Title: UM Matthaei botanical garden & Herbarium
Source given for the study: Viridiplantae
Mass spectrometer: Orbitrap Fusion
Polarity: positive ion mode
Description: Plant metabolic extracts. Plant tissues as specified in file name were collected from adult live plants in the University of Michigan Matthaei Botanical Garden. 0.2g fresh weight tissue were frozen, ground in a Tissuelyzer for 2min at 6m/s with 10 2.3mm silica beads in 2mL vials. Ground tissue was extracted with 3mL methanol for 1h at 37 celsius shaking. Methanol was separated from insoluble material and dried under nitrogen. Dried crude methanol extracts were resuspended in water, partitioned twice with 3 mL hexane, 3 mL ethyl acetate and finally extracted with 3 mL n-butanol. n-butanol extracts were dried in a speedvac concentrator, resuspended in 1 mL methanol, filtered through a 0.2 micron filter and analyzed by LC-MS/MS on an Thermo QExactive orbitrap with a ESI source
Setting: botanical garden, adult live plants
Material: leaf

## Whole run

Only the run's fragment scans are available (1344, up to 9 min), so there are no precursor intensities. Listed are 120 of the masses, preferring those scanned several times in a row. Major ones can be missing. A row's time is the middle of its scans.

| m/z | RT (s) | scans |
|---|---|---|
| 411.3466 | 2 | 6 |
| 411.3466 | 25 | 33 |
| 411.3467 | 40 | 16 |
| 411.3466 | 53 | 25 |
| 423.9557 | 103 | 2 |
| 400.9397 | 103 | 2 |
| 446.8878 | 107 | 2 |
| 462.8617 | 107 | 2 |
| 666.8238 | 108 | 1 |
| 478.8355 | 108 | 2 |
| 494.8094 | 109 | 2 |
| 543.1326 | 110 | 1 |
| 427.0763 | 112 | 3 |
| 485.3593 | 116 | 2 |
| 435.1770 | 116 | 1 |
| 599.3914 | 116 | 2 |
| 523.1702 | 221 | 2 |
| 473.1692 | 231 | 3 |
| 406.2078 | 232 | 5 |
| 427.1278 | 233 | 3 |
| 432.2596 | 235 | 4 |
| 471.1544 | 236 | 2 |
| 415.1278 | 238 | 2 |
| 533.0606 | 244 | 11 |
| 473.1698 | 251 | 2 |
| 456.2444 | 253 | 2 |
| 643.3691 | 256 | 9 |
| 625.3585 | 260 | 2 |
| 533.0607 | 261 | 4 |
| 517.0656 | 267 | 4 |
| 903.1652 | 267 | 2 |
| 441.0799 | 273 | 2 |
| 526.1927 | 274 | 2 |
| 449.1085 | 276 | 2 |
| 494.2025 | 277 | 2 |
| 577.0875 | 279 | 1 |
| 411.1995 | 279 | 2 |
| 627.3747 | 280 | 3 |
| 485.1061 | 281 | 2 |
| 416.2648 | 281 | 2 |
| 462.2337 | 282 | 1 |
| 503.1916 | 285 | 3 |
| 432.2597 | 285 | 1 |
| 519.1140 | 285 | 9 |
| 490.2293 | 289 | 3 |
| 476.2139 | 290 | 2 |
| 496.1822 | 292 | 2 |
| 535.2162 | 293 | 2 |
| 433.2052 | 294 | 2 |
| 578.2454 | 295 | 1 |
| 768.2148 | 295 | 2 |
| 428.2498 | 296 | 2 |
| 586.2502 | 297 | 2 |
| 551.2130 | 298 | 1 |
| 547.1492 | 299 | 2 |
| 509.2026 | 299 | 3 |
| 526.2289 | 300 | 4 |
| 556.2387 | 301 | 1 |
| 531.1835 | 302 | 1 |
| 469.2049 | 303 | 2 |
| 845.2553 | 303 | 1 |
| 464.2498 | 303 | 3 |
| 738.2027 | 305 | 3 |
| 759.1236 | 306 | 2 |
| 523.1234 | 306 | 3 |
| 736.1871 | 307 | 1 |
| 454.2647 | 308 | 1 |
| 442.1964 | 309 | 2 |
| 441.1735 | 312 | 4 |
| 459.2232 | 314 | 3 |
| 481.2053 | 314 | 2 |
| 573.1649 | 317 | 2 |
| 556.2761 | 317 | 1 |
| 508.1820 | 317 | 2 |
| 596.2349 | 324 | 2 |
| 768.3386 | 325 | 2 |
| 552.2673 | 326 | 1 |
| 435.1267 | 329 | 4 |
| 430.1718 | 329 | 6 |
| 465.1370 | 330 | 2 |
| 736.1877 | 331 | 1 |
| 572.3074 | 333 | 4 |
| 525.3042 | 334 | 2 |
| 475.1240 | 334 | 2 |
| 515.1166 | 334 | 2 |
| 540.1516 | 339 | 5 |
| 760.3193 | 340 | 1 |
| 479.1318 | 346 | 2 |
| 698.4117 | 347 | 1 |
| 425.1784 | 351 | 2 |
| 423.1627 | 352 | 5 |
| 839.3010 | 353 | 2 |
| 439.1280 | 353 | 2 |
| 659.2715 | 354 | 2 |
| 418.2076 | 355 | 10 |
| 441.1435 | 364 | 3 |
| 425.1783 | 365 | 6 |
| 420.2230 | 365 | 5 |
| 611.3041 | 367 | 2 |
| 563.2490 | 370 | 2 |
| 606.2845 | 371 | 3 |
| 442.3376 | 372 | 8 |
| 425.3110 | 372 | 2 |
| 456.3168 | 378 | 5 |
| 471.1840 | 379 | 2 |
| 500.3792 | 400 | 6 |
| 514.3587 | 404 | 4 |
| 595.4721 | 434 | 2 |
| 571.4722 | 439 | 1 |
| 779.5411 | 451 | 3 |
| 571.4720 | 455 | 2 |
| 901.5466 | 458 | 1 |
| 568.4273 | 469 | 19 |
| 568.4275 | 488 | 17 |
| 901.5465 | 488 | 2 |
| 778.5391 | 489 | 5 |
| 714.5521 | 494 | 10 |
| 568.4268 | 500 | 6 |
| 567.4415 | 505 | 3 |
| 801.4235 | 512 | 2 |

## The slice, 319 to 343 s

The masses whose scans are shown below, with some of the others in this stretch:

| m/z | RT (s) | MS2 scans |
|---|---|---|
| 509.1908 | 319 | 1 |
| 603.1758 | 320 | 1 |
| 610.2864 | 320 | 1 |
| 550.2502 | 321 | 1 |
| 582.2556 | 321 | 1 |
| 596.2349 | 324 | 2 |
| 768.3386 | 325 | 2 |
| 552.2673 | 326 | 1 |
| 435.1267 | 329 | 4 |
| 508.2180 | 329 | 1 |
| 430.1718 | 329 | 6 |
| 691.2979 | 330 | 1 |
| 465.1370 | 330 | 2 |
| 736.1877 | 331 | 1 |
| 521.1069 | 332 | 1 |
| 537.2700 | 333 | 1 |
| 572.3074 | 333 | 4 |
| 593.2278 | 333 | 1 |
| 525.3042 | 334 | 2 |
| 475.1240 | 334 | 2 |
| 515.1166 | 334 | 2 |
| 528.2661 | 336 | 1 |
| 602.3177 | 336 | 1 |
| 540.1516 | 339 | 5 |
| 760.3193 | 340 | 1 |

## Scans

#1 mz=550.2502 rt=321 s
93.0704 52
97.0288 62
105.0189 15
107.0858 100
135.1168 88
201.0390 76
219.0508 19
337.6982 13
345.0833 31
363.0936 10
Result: C24H40NO13+; most likely C24H36O13 as [M+NH4]+. No structure assigned. (p = 0.99). Class: Prenol lipids.
Annotated peaks: 363.0936 C14H19O11+; 219.0508 C8H11O7+; 201.0390 C8H9O6+; 135.1168 C10H15+; 107.0858 C8H11+; 105.0189 C3H5O4+; 97.0288 C5H5O2+; 93.0704 C7H9+

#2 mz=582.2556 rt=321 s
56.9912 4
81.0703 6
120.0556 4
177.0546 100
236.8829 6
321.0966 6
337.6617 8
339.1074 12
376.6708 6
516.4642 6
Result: Composition C28H40NO12+; not identified further. (p = 0.98).
Annotated peaks: 339.1074 C16H19O8+; 321.0966 C16H17O7+; 177.0546 C10H9O3+; 81.0703 C6H9+

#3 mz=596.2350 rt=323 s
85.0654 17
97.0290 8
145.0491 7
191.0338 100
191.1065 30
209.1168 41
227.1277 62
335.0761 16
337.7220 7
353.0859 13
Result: C28H38NO13+; most likely C28H34O13 as [M+NH4]+. No structure assigned. (p = 0.98). Class: Fatty Acyls.
Annotated peaks: 335.0761 C16H15O8+; 227.1277 C12H19O4+; 209.1168 C12H17O3+; 191.1065 C12H15O2+; 191.0338 C10H7O4+; 145.0491 C6H9O4+; 97.0290 C5H5O2+; 85.0654 C5H9O+

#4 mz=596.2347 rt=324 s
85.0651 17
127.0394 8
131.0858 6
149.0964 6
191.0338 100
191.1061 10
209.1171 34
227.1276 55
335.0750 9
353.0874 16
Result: C28H38NO13+; most likely C28H34O13 as [M+NH4]+. No structure assigned. (p = 0.99). Class: Fatty Acyls.
Annotated peaks: 353.0874 C16H17O9+; 227.1276 C12H19O4+; 209.1171 C12H17O3+; 191.1061 C12H15O2+; 191.0338 C10H7O4+; 149.0964 C10H13O+; 131.0858 C10H11+; 127.0394 C6H7O3+; 85.0651 C5H9O+

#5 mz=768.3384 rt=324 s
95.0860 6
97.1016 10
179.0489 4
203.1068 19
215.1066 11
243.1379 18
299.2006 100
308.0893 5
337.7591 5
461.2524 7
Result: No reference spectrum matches. Formula: undetermined. Low-mass fragments fit 97.1016 C7H13+, 95.0860 C7H11+.

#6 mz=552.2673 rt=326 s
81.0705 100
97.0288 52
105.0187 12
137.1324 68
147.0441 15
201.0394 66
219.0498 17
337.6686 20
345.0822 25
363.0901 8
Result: C24H42NO13+; most likely C24H38O13 as [M+NH4]+. No structure assigned. (p = 0.97). Class: Fatty Acyls.
Annotated peaks: 219.0498 C8H11O7+; 201.0394 C8H9O6+; 147.0441 C9H7O2+; 137.1324 C10H17+; 105.0187 C3H5O4+; 97.0288 C5H5O2+; 81.0705 C6H9+

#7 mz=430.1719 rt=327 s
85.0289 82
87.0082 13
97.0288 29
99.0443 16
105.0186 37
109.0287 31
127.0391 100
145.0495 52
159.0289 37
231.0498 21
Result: [M+NH4]+ of C19H24O10; a weak lead is C=CCc1ccc(OC2OC(COC(=O)CC(=O)O)C(O)C(O)C2O)c(OC)c1 or something close to it. (p = 0.50).
Annotated peaks: 231.0498 C9H11O7+; 159.0289 C6H7O5+; 145.0495 C6H9O4+; 127.0391 C6H7O3+; 109.0287 C6H5O2+; 105.0186 C3H5O4+; 99.0443 C5H7O2+; 97.0288 C5H5O2+; 87.0082 C3H3O3+; 85.0289 C4H5O2+
Chance of each structure for C19H24O10 [M+NH4]+: C=CCc1ccc(OC2OC(COC(=O)CC(=O)O)C(O)C(O)C2O)c(OC)c1 (26%); none of these (74%)

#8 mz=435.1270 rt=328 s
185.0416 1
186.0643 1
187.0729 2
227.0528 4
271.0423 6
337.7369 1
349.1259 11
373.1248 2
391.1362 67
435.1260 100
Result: Comes out with scan 7, and together they fit one molecule, C19H24O10, as [M+NH4]+ there and [M+Na]+ here. The ion is then C19H24NaO10+.
Annotated peaks: 435.1260 C19H24NaO10+ precursor; 391.1362 C18H24NaO8+; 349.1259 C16H22NaO7+; 271.0423 C9H12NaO8+; 227.0528 C8H12NaO6+
Chance of each structure for C19H24O10 [M+Na]+: C=CCc1ccc(OC2OC(COC(=O)CC(=O)O)C(O)C(O)C2O)c(OC)c1 (45%); none of these (55%)

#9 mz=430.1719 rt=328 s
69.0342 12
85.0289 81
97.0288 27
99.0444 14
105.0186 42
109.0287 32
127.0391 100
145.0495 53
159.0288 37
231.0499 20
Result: [M+NH4]+ of C19H24O10; a weak lead is C=CCc1ccc(OC2OC(COC(=O)CC(=O)O)C(O)C(O)C2O)c(OC)c1 or something close to it. (p = 0.50).
Annotated peaks: 231.0499 C9H11O7+; 159.0288 C6H7O5+; 145.0495 C6H9O4+; 127.0391 C6H7O3+; 109.0287 C6H5O2+; 105.0186 C3H5O4+; 99.0444 C5H7O2+; 97.0288 C5H5O2+; 85.0289 C4H5O2+; 69.0342 C4H5O+
Chance of each structure for C19H24O10 [M+NH4]+: C=CCc1ccc(OC2OC(COC(=O)CC(=O)O)C(O)C(O)C2O)c(OC)c1 (26%); none of these (74%)

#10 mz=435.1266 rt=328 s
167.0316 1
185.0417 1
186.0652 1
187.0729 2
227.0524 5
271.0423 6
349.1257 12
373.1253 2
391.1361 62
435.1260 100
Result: Elutes with scan 7, and the two masses fit one molecule, C19H24O10, as [M+NH4]+ there and [M+Na]+ here. That would make the ion C19H24NaO10+.
Annotated peaks: 435.1260 C19H24NaO10+ precursor; 391.1361 C18H24NaO8+; 349.1257 C16H22NaO7+; 271.0423 C9H12NaO8+; 227.0524 C8H12NaO6+
Chance of each structure for C19H24O10 [M+Na]+: C=CCc1ccc(OC2OC(COC(=O)CC(=O)O)C(O)C(O)C2O)c(OC)c1 (45%); none of these (55%)

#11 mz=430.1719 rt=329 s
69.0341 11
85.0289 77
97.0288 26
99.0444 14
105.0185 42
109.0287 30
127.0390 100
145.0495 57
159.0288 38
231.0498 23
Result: [M+NH4]+ of C19H24O10; a weak lead is C=CCc1ccc(OC2OC(COC(=O)CC(=O)O)C(O)C(O)C2O)c(OC)c1 or something close to it. (p = 0.50).
Annotated peaks: 231.0498 C9H11O7+; 159.0288 C6H7O5+; 145.0495 C6H9O4+; 127.0390 C6H7O3+; 109.0287 C6H5O2+; 105.0185 C3H5O4+; 99.0444 C5H7O2+; 97.0288 C5H5O2+; 85.0289 C4H5O2+; 69.0341 C4H5O+
Chance of each structure for C19H24O10 [M+NH4]+: C=CCc1ccc(OC2OC(COC(=O)CC(=O)O)C(O)C(O)C2O)c(OC)c1 (26%); none of these (74%)

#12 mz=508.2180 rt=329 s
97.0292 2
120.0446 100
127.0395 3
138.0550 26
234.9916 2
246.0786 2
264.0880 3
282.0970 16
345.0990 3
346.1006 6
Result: Tentative composition C25H34NO10+. This scan alone may not settle the call. (p = 0.78).
Annotated peaks: 282.0970 C13H16NO6+

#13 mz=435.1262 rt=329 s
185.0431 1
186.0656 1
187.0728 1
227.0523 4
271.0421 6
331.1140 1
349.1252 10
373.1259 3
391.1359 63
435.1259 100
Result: Comes out with scan 7, and the two masses fit one molecule, C19H24O10, as [M+NH4]+ there and [M+Na]+ here. So this ion is probably C19H24NaO10+.
Annotated peaks: 435.1259 C19H24NaO10+ precursor; 391.1359 C18H24NaO8+; 373.1259 C18H22NaO7+; 349.1252 C16H22NaO7+; 271.0421 C9H12NaO8+; 227.0523 C8H12NaO6+
Chance of each structure for C19H24O10 [M+Na]+: C=CCc1ccc(OC2OC(COC(=O)CC(=O)O)C(O)C(O)C2O)c(OC)c1 (45%); none of these (55%)

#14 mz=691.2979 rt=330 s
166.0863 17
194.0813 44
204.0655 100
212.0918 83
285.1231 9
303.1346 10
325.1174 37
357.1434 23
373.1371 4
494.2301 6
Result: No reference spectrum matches. Candidate ion formulas, none certain: C37H47N4O5S2+ 0.21.

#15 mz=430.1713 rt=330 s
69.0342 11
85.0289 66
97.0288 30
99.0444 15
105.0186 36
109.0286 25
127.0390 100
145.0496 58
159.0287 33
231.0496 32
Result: [M+NH4]+ of C19H24O10; a weak lead is C=CCc1ccc(OC2OC(COC(=O)CC(=O)O)C(O)C(O)C2O)c(OC)c1 or something close to it. (p = 0.50).
Annotated peaks: 231.0496 C9H11O7+; 159.0287 C6H7O5+; 145.0496 C6H9O4+; 127.0390 C6H7O3+; 109.0286 C6H5O2+; 105.0186 C3H5O4+; 99.0444 C5H7O2+; 97.0288 C5H5O2+; 85.0289 C4H5O2+; 69.0342 C4H5O+
Chance of each structure for C19H24O10 [M+NH4]+: C=CCc1ccc(OC2OC(COC(=O)CC(=O)O)C(O)C(O)C2O)c(OC)c1 (26%); none of these (74%)

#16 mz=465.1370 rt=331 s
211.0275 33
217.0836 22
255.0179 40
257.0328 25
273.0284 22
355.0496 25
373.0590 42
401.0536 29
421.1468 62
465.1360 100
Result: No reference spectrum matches. Formula: undetermined. Mass differences fit CO2 to 421.1468.

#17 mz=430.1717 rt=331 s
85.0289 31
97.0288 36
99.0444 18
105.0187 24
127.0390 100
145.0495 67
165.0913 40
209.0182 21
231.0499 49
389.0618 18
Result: C19H28NO10+; most likely C19H24O10 as [M+NH4]+. No structure assigned. (p = 0.92).
Annotated peaks: 231.0499 C9H11O7+; 165.0913 C10H13O2+; 145.0495 C6H9O4+; 127.0390 C6H7O3+; 105.0187 C3H5O4+; 99.0444 C5H7O2+; 97.0288 C5H5O2+; 85.0289 C4H5O2+
Chance of each structure for C19H24O10 [M+NH4]+: C=CCc1ccc(OC2OC(COC(=O)CC(=O)O)C(O)C(O)C2O)c(OC)c1 (26%); none of these (74%)

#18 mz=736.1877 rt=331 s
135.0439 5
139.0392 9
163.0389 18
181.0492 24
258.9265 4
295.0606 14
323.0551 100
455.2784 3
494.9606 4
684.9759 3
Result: C36H34NO16+; most likely C36H30O16 as [M+NH4]+. No structure assigned. (p = 0.95).
Annotated peaks: 323.0551 C18H11O6+; 295.0606 C17H11O5+; 181.0492 C9H9O4+; 163.0389 C9H7O3+; 139.0392 C7H7O3+; 135.0439 C8H7O2+
Chance of each structure for C36H30O16 [M+NH4]+: Salvianolic acid B, O=C(C=Cc1ccc(O)c2c1C(C(=O)OC(Cc1ccc(O)c(O)c1)C(=O)O)C(c1ccc(O)c(O)c1)O2)OC(Cc1ccc(O)c(O)c1)C(=O)O (21%); none of these (79%)

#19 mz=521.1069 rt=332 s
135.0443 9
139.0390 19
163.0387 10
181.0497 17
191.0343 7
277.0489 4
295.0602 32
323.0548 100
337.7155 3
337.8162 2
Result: C27H21O11+; most likely C27H20O11 as [M+H]+. No structure assigned. (p = 0.93).
Annotated peaks: 323.0548 C18H11O6+; 295.0602 C17H11O5+; 191.0343 C10H7O4+; 181.0497 C9H9O4+; 163.0387 C9H7O3+; 139.0390 C7H7O3+; 135.0443 C8H7O2+
Chance of each structure for C27H22O12 [M+H-H2O]+: Lithospermic acid, O=C(C=Cc1ccc(O)c2c1C(C(=O)O)C(c1ccc(O)c(O)c1)O2)OC(Cc1ccc(O)c(O)c1)C(=O)O (9%); O=C(O)C=Cc1ccc(O)c2c1C(C(=O)OC(Cc1ccc(O)c(O)c1)C(=O)O)C(c1ccc(O)c(O)c1)O2 (8%); none of these (83%)

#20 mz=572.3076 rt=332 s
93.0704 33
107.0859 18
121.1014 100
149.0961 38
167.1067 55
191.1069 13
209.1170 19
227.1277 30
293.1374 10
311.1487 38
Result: C28H46NO11+; most likely C28H42O11 as [M+NH4]+. No structure assigned. (p = 0.99).
Annotated peaks: 311.1487 C16H23O6+; 227.1277 C12H19O4+; 209.1170 C12H17O3+; 191.1069 C12H15O2+; 167.1067 C10H15O2+; 149.0961 C10H13O+; 121.1014 C9H13+; 107.0859 C8H11+; 93.0704 C7H9+

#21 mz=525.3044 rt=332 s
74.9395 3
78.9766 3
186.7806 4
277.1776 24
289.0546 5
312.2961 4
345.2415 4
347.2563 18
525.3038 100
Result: C26H46NaO9+; most likely C26H46O9 as [M+Na]+. No structure assigned. (p = 0.77). Class: Prenol lipids.
Annotated peaks: 525.3038 C26H46NaO9+ precursor; 347.2563 C20H36NaO3+; 345.2415 C20H34NaO3+; 277.1776 C15H26NaO3+
Chance of each structure for C26H46O9 [M+Na]+: C=CC(C)(CC(O)C=C(C)CCC=C(C)CCC(O)C(C)(C)O)OC1OC(CO)C(O)C(O)C1O (in silico) (12%); none of these (88%)

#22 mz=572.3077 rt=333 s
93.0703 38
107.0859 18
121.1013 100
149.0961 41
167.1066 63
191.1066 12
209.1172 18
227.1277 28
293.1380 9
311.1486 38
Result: C28H46NO11+; most likely C28H42O11 as [M+NH4]+. No structure assigned. (p = 0.99).
Annotated peaks: 311.1486 C16H23O6+; 293.1380 C16H21O5+; 227.1277 C12H19O4+; 209.1172 C12H17O3+; 191.1066 C12H15O2+; 167.1066 C10H15O2+; 149.0961 C10H13O+; 121.1013 C9H13+; 107.0859 C8H11+; 93.0703 C7H9+

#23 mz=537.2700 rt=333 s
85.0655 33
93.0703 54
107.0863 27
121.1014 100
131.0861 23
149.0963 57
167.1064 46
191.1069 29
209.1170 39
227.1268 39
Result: Elutes with scan 20, and the two masses fit one molecule, C28H42O11, as [M+NH4]+ there and [M+H-H2O]+ here. The ion is then C28H41O10+.
Annotated peaks: 209.1170 C12H17O3+; 191.1069 C12H15O2+; 167.1064 C10H15O2+; 149.0963 C10H13O+; 131.0861 C10H11+; 121.1014 C9H13+; 107.0863 C8H11+; 93.0703 C7H9+; 85.0655 C5H9O+

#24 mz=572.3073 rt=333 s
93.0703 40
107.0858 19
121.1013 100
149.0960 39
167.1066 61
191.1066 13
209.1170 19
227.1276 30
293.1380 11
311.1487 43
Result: C28H46NO11+; most likely C28H42O11 as [M+NH4]+. No structure assigned. (p = 0.99).
Annotated peaks: 311.1487 C16H23O6+; 293.1380 C16H21O5+; 227.1276 C12H19O4+; 209.1170 C12H17O3+; 191.1066 C12H15O2+; 167.1066 C10H15O2+; 149.0960 C10H13O+; 121.1013 C9H13+; 107.0858 C8H11+; 93.0703 C7H9+

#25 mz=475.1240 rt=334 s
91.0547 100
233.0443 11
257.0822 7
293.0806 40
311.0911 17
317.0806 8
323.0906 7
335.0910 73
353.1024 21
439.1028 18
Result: Tentative composition C23H23O11+. (p = 0.83).
Annotated peaks: 439.1028 C23H19O9+; 353.1024 C20H17O6+; 335.0910 C20H15O5+; 317.0806 C20H13O4+; 311.0911 C18H15O5+; 293.0806 C18H13O4+; 233.0443 C12H9O5+; 91.0547 C7H7+

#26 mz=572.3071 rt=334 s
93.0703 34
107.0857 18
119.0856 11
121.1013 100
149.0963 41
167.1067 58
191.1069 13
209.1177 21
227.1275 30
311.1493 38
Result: C28H46NO11+; most likely C28H42O11 as [M+NH4]+. No structure assigned. (p = 0.99).
Annotated peaks: 311.1493 C16H23O6+; 227.1275 C12H19O4+; 209.1177 C12H17O3+; 191.1069 C12H15O2+; 167.1067 C10H15O2+; 149.0963 C10H13O+; 121.1013 C9H13+; 119.0856 C9H11+; 107.0857 C8H11+; 93.0703 C7H9+

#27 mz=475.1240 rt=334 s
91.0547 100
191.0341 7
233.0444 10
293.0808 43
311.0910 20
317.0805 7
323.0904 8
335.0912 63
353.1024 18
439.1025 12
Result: Tentative composition C23H23O11+. (p = 0.83).
Annotated peaks: 439.1025 C23H19O9+; 353.1024 C20H17O6+; 335.0912 C20H15O5+; 317.0805 C20H13O4+; 311.0910 C18H15O5+; 293.0808 C18H13O4+; 233.0444 C12H9O5+; 191.0341 C10H7O4+; 91.0547 C7H7+

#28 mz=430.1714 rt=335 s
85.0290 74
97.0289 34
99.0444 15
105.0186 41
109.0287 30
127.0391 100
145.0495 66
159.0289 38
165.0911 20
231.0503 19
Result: [M+NH4]+ of C19H24O10; a weak lead is C=CCc1ccc(OC2OC(COC(=O)CC(=O)O)C(O)C(O)C2O)c(OC)c1 or something close to it. (p = 0.50).
Annotated peaks: 231.0503 C9H11O7+; 165.0911 C10H13O2+; 159.0289 C6H7O5+; 145.0495 C6H9O4+; 127.0391 C6H7O3+; 109.0287 C6H5O2+; 105.0186 C3H5O4+; 99.0444 C5H7O2+; 97.0289 C5H5O2+; 85.0290 C4H5O2+
Chance of each structure for C19H24O10 [M+NH4]+: C=CCc1ccc(OC2OC(COC(=O)CC(=O)O)C(O)C(O)C2O)c(OC)c1 (26%); none of these (74%)

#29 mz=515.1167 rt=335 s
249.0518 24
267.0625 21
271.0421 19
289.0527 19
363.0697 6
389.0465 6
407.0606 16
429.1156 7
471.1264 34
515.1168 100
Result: C23H24NaO12+; most likely C23H24O12 as [M+Na]+. No structure assigned. (p = 0.99).
Annotated peaks: 515.1168 C23H24NaO12+ precursor; 471.1264 C22H24NaO10+; 429.1156 C20H22NaO9+; 407.0606 C18H15O11+; 363.0697 C15H16NaO9+; 289.0527 C9H14NaO9+; 271.0421 C9H12NaO8+; 267.0625 C14H12NaO4+; 249.0518 C14H10NaO3+
Chance of each structure for C23H24O12 [M+Na]+: O=C(O)CC(=O)OCC1OC(Oc2cccc(O)c2C(=O)OCc2ccccc2)C(O)C(O)C1O (in silico) (16%); none of these (84%)

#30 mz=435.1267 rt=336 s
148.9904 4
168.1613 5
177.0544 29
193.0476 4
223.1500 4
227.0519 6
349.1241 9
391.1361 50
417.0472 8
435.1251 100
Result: Comes out with scan 7, and together they fit one molecule, C19H24O10, as [M+NH4]+ there and [M+Na]+ here. That would make the ion C19H24NaO10+.
Annotated peaks: 435.1251 C19H24NaO10+ precursor; 391.1361 C18H24NaO8+; 227.0519 C8H12NaO6+; 193.0476 C8H10NaO4+; 177.0544 C10H9O3+
Chance of each structure for C19H24O10 [M+Na]+: C=CCc1ccc(OC2OC(COC(=O)CC(=O)O)C(O)C(O)C2O)c(OC)c1 (17%); none of these (83%)

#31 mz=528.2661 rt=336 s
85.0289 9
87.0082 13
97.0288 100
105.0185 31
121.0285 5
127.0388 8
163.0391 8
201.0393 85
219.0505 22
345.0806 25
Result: C22H42NO13+; most likely C22H38O13 as [M+NH4]+. No structure assigned. (p = 0.98).
Annotated peaks: 219.0505 C8H11O7+; 201.0393 C8H9O6+; 163.0391 C9H7O3+; 127.0388 C6H7O3+; 121.0285 C7H5O2+; 105.0185 C3H5O4+; 97.0288 C5H5O2+; 87.0082 C3H3O3+; 85.0289 C4H5O2+

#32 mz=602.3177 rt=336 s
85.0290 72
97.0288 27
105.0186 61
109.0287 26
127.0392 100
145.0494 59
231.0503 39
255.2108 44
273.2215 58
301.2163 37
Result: C29H48NO12+; most likely C29H44O12 as [M+NH4]+. No structure assigned. (p = 0.98).
Annotated peaks: 301.2163 C20H29O2+; 273.2215 C19H29O+; 255.2108 C19H27+; 231.0503 C9H11O7+; 145.0494 C6H9O4+; 127.0392 C6H7O3+; 109.0287 C6H5O2+; 105.0186 C3H5O4+; 97.0288 C5H5O2+; 85.0290 C4H5O2+

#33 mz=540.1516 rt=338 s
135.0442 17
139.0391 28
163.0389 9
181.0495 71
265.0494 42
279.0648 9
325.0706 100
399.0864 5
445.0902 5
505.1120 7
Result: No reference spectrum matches. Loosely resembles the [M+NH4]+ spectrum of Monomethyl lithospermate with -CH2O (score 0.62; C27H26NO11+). Candidate ion formulas, none certain: C27H26NO11+ 0.34. Low-mass fragments fit 139.0391 C7H7O3+.

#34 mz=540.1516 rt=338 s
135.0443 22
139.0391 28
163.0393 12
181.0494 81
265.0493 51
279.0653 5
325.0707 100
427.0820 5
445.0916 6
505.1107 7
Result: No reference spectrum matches. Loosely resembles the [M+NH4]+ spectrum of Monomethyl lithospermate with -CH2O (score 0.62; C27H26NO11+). Candidate ion formulas, none certain: C27H26NO11+ 0.35. Low-mass fragments fit 139.0391 C7H7O3+.

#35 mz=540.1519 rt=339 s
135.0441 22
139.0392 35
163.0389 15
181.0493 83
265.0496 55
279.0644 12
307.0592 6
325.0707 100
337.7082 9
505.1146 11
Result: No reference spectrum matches. Formula: undetermined. Mass differences fit H2O + NH3 to 505.1146. Low-mass fragments fit 139.0392 C7H7O3+.

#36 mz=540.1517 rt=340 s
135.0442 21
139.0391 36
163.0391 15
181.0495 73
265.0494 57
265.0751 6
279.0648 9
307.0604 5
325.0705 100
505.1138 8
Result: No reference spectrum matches. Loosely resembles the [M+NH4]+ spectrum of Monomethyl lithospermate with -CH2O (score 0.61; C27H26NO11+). Candidate ion formulas, none certain: C27H26NO11+ 0.27. Low-mass fragments fit 139.0391 C7H7O3+.

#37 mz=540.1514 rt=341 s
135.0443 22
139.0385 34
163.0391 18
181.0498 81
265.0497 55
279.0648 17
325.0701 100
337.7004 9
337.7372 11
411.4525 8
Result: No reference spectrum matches. Candidate ion formulas, none certain: C27H26NO11+ 0.48.

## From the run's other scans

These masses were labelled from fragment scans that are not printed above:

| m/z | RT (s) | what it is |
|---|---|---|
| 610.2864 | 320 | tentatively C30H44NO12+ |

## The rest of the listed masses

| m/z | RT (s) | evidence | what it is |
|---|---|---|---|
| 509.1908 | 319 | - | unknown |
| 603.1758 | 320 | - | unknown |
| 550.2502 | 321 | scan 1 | probably C24H36O13 [M+NH4]+ |
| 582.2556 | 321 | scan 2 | C28H40NO12+ |
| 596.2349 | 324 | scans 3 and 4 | probably C28H34O13 [M+NH4]+ |
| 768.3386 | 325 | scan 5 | unknown |
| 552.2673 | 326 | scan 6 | probably C24H38O13 [M+NH4]+ |
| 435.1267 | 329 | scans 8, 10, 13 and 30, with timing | probably [M+Na]+ of the molecule that gives 430.1718 (C19H24O10) |
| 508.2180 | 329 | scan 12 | tentatively C25H34NO10+ |
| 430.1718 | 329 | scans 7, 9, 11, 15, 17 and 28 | tentatively C=CCc1ccc(OC2OC(COC(=O)CC(=O)O)C(O)C(O)C2O)c(OC)c1 or an isomer, C19H24O10 [M+NH4]+ |
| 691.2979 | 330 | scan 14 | unknown |
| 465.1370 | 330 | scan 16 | unknown |
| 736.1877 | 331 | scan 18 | probably C36H30O16 [M+NH4]+ |
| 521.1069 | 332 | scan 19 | probably C27H20O11 [M+H]+ |
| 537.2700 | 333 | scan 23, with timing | probably [M+H-H2O]+ of the molecule that gives 572.3074 (C28H42O11) |
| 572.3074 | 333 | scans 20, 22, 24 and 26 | probably C28H42O11 [M+NH4]+ |
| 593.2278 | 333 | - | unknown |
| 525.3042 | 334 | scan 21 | probably C26H46O9 [M+Na]+ |
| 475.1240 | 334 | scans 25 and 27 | tentatively C23H23O11+ |
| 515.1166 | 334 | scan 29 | probably C23H24O12 [M+Na]+ |
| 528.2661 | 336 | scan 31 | probably C22H38O13 [M+NH4]+ |
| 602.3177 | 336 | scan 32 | probably C29H44O12 [M+NH4]+ |
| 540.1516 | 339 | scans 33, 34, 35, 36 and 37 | unknown |
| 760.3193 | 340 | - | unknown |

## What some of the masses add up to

- At 329 s, 2 masses probably come from one molecule, tentatively C=CCc1ccc(OC2OC(COC(=O)CC(=O)O)C(O)C(O)C2O)c(OC)c1 or an isomer (C19H24O10): 430.1718 [M+NH4]+ and 435.1267 [M+Na]+.
- At 333 s, 2 masses probably come from one molecule, C28H42O11: 572.3074 [M+NH4]+ and 537.2700 [M+H-H2O]+.